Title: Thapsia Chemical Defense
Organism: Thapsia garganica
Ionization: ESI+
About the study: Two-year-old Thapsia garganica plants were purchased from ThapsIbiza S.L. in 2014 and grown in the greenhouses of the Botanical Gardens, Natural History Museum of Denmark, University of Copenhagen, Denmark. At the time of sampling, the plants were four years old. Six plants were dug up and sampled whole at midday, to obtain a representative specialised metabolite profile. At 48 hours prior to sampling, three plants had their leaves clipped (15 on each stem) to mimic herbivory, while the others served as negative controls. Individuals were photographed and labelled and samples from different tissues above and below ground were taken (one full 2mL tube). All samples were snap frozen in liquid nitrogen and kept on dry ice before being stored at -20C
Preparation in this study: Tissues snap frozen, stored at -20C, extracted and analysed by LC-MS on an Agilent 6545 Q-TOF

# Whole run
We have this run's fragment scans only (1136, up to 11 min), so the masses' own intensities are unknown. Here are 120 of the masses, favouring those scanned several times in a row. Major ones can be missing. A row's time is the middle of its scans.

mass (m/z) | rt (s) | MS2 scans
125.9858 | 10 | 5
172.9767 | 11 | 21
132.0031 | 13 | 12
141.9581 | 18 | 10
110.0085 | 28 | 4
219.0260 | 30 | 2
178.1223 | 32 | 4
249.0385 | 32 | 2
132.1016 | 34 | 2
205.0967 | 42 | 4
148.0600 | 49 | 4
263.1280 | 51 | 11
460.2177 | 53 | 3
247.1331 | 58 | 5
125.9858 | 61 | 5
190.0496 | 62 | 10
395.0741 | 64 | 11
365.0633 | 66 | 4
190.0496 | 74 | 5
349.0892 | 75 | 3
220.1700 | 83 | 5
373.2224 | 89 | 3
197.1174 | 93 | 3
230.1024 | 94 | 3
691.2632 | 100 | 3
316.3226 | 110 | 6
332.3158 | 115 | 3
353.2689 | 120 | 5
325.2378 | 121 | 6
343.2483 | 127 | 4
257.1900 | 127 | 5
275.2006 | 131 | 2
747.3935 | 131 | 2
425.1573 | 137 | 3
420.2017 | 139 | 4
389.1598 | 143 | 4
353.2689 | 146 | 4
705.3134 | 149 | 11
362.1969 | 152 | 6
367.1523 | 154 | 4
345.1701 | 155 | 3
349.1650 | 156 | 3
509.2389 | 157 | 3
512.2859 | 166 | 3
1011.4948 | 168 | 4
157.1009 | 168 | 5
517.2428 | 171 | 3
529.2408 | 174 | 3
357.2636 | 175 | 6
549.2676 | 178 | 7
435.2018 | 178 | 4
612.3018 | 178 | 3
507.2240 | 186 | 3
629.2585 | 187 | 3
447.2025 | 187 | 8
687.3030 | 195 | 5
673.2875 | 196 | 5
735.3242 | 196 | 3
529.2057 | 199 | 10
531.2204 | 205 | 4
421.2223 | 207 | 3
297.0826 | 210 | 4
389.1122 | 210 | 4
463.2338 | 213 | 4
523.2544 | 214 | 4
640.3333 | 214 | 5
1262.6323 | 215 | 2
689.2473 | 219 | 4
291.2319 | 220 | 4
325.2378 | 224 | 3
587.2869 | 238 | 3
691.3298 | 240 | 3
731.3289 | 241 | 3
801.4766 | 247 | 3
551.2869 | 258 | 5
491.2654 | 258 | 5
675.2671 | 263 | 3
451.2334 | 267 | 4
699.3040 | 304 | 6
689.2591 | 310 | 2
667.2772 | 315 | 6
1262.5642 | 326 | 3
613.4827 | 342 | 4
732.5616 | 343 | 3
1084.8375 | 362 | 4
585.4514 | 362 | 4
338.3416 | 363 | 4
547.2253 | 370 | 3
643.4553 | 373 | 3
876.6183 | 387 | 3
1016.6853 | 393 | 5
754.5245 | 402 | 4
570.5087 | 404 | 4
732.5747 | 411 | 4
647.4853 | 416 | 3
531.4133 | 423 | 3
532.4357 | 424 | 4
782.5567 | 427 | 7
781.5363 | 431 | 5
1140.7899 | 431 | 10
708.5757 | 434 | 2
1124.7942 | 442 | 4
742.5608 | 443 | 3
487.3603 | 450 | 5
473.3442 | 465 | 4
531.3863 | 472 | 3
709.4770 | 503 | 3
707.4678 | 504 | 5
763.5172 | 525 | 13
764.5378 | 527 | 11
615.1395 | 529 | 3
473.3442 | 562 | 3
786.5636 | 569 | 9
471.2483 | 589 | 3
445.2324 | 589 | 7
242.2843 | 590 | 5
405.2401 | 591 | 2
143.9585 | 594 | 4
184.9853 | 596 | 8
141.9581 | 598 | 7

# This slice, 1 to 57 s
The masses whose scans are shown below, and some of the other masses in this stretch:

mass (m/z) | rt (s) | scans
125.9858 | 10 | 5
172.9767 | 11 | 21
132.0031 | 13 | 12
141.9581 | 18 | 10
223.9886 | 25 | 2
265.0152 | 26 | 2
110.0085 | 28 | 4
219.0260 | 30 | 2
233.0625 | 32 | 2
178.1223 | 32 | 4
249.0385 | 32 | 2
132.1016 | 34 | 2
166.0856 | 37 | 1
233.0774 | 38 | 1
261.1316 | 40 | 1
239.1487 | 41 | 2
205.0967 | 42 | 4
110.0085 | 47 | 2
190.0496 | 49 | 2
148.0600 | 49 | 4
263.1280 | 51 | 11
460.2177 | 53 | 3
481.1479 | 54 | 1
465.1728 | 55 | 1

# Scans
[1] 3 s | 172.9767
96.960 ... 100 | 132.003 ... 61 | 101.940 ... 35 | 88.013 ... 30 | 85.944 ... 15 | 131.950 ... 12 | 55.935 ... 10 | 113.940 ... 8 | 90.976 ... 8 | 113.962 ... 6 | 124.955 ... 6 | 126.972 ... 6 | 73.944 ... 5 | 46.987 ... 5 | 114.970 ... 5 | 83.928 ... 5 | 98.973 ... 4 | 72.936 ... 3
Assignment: Reads as inorganic or metal-containing ion.

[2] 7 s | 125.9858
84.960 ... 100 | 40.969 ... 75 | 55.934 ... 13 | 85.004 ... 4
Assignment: Reads as inorganic or metal-containing ion.

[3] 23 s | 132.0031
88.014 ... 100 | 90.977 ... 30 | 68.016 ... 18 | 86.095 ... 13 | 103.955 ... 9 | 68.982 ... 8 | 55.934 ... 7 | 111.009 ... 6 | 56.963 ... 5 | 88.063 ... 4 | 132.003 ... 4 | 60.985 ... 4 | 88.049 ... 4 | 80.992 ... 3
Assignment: Likely salt cluster ion: C3H4NO2Na2+. A better scan would help confirm this.

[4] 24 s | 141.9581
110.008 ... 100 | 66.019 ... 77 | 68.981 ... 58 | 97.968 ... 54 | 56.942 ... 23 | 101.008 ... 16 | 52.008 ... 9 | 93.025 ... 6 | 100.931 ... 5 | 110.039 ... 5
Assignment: Reads as inorganic or metal-containing ion.

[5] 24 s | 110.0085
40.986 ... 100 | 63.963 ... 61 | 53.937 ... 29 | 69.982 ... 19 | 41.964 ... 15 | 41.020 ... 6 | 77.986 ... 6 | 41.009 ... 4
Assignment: Ion formula probably CH4NO5+. A better scan would help confirm this. Some main peaks are unassigned, so the spectrum may be mixed.

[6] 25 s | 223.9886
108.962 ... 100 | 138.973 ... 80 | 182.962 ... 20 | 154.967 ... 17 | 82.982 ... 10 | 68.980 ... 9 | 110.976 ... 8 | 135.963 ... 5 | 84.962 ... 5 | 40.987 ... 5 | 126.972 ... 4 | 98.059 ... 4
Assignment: Reads as inorganic or metal-containing ion.

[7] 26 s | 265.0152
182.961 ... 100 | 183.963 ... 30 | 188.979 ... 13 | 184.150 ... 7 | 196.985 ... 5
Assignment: Reads as inorganic or metal-containing ion.

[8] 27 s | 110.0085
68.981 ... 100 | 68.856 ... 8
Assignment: Ion formula probably CH4NO5+. A better scan would help confirm this. Some main peaks are unassigned, so the spectrum may be mixed.

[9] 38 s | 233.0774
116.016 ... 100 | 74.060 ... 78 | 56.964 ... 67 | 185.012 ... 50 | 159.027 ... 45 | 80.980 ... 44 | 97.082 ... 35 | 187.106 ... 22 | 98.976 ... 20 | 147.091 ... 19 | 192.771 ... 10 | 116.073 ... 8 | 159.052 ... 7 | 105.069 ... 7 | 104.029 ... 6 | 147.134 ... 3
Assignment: Low-mass fragments fit 105.069 C8H9+, 74.060 C3H8NO+. Formula: undetermined. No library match.

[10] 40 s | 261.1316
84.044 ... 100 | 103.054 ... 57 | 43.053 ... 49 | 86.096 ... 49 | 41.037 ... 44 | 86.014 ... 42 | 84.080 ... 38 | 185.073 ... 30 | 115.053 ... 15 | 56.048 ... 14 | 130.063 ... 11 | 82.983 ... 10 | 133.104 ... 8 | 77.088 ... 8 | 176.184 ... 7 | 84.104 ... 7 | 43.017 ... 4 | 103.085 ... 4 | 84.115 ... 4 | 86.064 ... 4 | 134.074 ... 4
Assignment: Low-mass fragments fit 115.053 C9H7+, 103.054 C8H7+, 86.096 C5H12N+, 84.080 C5H10N+, 84.044 C4H6NO+, 56.048 C3H6N+, 43.053 C3H7+. Commonly read as 86.096 (leucine or isoleucine immonium), 84.080 (lysine or pipecolate immonium), 84.044 (glutamate or glutamine fragment), though other structures fit. Formula: undetermined. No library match.

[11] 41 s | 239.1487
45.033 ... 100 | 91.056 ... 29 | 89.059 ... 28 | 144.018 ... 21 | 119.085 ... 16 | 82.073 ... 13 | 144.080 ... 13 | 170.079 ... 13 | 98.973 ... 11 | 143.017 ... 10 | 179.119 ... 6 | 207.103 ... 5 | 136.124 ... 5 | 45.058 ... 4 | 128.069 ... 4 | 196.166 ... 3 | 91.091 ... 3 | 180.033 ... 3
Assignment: Tentatively pentaethylene glycol, OCCOCCOCCOCCOCCO (C10H22O6, [M+H]+). Class: Organooxygen compounds. A better scan would help confirm this.
Peaks: 45.033 C2H5O+; 89.059 C4H9O2+; 119.085 C9H11+
Chance of each structure for C10H22O6 [M+H]+: pentaethylene glycol, OCCOCCOCCOCCOCCO (0.61); something else (0.39)

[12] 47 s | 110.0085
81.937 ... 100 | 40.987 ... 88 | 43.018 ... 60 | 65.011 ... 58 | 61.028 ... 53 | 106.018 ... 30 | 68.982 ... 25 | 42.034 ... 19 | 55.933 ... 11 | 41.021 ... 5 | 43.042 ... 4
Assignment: Reads as inorganic or metal-containing ion. A better scan would help confirm this.

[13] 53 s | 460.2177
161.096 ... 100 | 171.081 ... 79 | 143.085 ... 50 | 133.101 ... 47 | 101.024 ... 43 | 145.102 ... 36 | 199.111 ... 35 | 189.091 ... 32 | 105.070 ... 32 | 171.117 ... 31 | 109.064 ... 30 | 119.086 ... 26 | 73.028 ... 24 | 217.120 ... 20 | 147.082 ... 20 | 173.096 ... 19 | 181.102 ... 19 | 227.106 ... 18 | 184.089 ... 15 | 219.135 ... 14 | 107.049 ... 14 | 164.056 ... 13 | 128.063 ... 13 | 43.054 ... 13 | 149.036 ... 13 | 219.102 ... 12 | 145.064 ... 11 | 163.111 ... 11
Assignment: Ion C21H34NO10+, likely [M+NH4]+ of C21H30O10; structure open.
Peaks: 43.054 C3H7+; 73.028 C3H5O2+; 101.024 C4H5O3+; 105.070 C8H9+; 107.049 C7H7O+; 109.064 C7H9O+; 119.086 C9H11+; 128.063 C10H8+•; 133.101 C10H13+; 143.085 C11H11+; 145.064 C10H9O+; 145.102 C11H13+; 161.096 C11H13O+; 163.111 C11H15O+; 171.081 C12H11O+; 171.117 C13H15+; 173.096 C12H13O+; 181.102 C14H13+; 189.091 C12H13O2+; 199.111 C14H15O+; 219.102 C13H15O3+; 227.106 C15H15O2+

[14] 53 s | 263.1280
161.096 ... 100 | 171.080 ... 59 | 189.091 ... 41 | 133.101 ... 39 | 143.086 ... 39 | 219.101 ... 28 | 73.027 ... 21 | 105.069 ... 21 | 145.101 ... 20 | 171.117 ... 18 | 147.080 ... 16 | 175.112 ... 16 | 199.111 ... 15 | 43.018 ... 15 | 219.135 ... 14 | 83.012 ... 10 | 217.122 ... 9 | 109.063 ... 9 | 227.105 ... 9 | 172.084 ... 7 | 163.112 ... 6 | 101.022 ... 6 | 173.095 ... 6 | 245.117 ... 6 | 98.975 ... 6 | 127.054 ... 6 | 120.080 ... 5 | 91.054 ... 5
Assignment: Composition C15H19O4+; not identified further.
Peaks: 43.018 C2H3O+; 73.027 C3H5O2+; 83.012 C4H3O2+; 91.054 C7H7+; 101.022 C4H5O3+; 105.069 C8H9+; 127.054 C10H7+; 133.101 C10H13+; 143.086 C11H11+; 145.101 C11H13+; 147.080 C10H11O+; 161.096 C11H13O+; 163.112 C11H15O+; 171.080 C12H11O+ (loss of C3H8O3); 171.117 C13H15+ (loss of C2H4O4); 173.095 C12H13O+ (loss of C3H6O3); 175.112 C12H15O+ (loss of C3H4O3); 189.091 C12H13O2+ (loss of C3H6O2); 199.111 C14H15O+ (loss of CH2O2 + H2O); 217.122 C14H17O2+ (loss of CH2O2); 219.101 C13H15O3+ (loss of C2H4O); 227.105 C15H15O2+ (loss of 2 H2O); 245.117 C15H17O3+ (loss of H2O)

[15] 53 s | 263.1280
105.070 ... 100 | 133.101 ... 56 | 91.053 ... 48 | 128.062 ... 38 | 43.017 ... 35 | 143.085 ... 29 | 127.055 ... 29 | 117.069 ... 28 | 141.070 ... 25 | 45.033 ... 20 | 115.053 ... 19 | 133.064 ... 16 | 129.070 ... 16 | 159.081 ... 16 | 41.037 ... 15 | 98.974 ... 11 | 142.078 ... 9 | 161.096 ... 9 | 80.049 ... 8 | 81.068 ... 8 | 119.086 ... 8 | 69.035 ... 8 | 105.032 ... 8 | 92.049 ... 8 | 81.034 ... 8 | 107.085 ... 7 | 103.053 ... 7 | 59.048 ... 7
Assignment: Composition C15H19O4+; not identified further.
Peaks: 41.037 C3H5+; 43.017 C2H3O+; 45.033 C2H5O+; 59.048 C3H7O+; 69.035 C4H5O+; 81.034 C5H5O+; 81.068 C6H9+; 91.053 C7H7+; 103.053 C8H7+; 105.032 C7H5O+; 105.070 C8H9+; 107.085 C8H11+; 117.069 C9H9+; 119.086 C9H11+; 127.055 C10H7+; 128.062 C10H8+•; 129.070 C10H9+; 133.064 C9H9O+; 133.101 C10H13+; 141.070 C11H9+; 143.085 C11H11+; 159.081 C11H11O+; 161.096 C11H13O+

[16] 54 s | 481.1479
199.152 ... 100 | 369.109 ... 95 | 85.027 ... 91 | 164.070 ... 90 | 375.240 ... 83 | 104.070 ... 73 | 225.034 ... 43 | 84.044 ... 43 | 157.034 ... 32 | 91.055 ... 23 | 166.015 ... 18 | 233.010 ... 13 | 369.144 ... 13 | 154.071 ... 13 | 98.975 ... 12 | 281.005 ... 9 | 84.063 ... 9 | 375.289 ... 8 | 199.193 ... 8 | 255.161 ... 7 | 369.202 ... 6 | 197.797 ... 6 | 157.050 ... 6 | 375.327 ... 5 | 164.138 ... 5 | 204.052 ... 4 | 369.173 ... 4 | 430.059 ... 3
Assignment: Comes out with scan 13, and together they fit one molecule, C21H30O10, as [M+NH4]+ there and [M+K]+ here. That would make the ion C21H30KO10+.

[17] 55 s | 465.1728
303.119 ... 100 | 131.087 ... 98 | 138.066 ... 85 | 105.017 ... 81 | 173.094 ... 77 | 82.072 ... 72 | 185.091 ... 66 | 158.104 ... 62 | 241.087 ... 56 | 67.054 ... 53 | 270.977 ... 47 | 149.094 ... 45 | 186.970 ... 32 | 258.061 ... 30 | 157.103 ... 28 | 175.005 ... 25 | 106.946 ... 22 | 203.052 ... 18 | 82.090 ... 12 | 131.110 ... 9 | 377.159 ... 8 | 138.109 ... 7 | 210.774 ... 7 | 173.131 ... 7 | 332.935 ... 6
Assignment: Elutes with scan 13, and together they fit one molecule, C21H30O10, as [M+NH4]+ there and [M+Na]+ here. The ion is then C21H30NaO10+.
Peaks: 67.054 C5H7+; 105.017 C3H5O4+; 149.094 C8H14NaO+; 173.094 C10H14NaO+; 203.052 C6H12NaO6+; 241.087 C15H13O3+; 303.119 C15H20NaO5+; 377.159 C20H25O7+

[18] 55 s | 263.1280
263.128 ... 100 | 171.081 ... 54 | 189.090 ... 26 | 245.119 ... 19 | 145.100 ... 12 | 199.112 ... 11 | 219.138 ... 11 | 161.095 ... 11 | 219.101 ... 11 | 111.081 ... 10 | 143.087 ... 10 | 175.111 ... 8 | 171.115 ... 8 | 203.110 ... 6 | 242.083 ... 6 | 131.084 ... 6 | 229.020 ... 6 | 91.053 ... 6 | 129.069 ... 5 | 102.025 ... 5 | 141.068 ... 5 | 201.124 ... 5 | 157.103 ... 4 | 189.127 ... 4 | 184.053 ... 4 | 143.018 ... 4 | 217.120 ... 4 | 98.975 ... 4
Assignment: Composition C15H19O4+; not identified further.
Peaks: 91.053 C7H7+; 129.069 C10H9+; 145.100 C11H13+; 161.095 C11H13O+; 171.081 C12H11O+ (loss of C3H8O3); 171.115 C13H15+ (loss of C2H4O4); 175.111 C12H15O+ (loss of C3H4O3); 189.090 C12H13O2+ (loss of C3H6O2); 189.127 C13H17O+ (loss of C2H2O3); 199.112 C14H15O+ (loss of CH2O2 + H2O); 219.101 C13H15O3+ (loss of C2H4O); 219.138 C14H19O2+ (loss of CO2); 263.128 C15H19O4+ (precursor)

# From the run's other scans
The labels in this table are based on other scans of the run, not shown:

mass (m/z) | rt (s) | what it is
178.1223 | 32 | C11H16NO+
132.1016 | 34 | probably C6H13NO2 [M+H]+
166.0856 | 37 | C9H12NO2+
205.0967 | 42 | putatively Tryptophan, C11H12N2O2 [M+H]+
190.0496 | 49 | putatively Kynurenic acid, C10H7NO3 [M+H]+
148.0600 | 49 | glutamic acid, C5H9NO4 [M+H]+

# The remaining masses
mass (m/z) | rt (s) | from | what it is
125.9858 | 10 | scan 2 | probably an inorganic or metal-containing ion
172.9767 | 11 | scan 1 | probably an inorganic or metal-containing ion
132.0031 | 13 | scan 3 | probably a salt cluster ion
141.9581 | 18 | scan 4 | probably an inorganic or metal-containing ion
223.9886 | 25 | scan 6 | probably an inorganic or metal-containing ion
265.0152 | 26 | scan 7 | probably an inorganic or metal-containing ion
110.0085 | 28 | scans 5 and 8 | tentatively CH4NO5+ (the spectrum may be mixed)
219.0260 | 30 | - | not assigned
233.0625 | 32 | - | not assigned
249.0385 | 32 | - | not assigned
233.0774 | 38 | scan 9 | not assigned
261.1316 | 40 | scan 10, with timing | probably [M+Na]+ of the molecule that gives 239.1487 (tentatively pentaethylene glycol), usually a lab contaminant
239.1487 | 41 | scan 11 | tentatively pentaethylene glycol, C10H22O6 [M+H]+, usually a lab contaminant
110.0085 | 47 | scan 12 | probably an inorganic or metal-containing ion
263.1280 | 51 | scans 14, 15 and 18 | C15H19O4+
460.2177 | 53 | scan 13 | probably C21H30O10 [M+NH4]+
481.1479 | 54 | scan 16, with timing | probably [M+K]+ of the molecule that gives 460.2177 (C21H30O10)
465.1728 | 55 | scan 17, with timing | probably [M+Na]+ of the molecule that gives 460.2177 (C21H30O10)

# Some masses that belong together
- At 41 s, 2 masses probably come from one molecule, tentatively pentaethylene glycol (C10H22O6), usually a lab contaminant: 239.1487 [M+H]+ and 261.1316 [M+Na]+.
- At 53 s, 3 masses probably come from one molecule, C21H30O10: 460.2177 [M+NH4]+, 465.1728 [M+Na]+ and 481.1479 [M+K]+.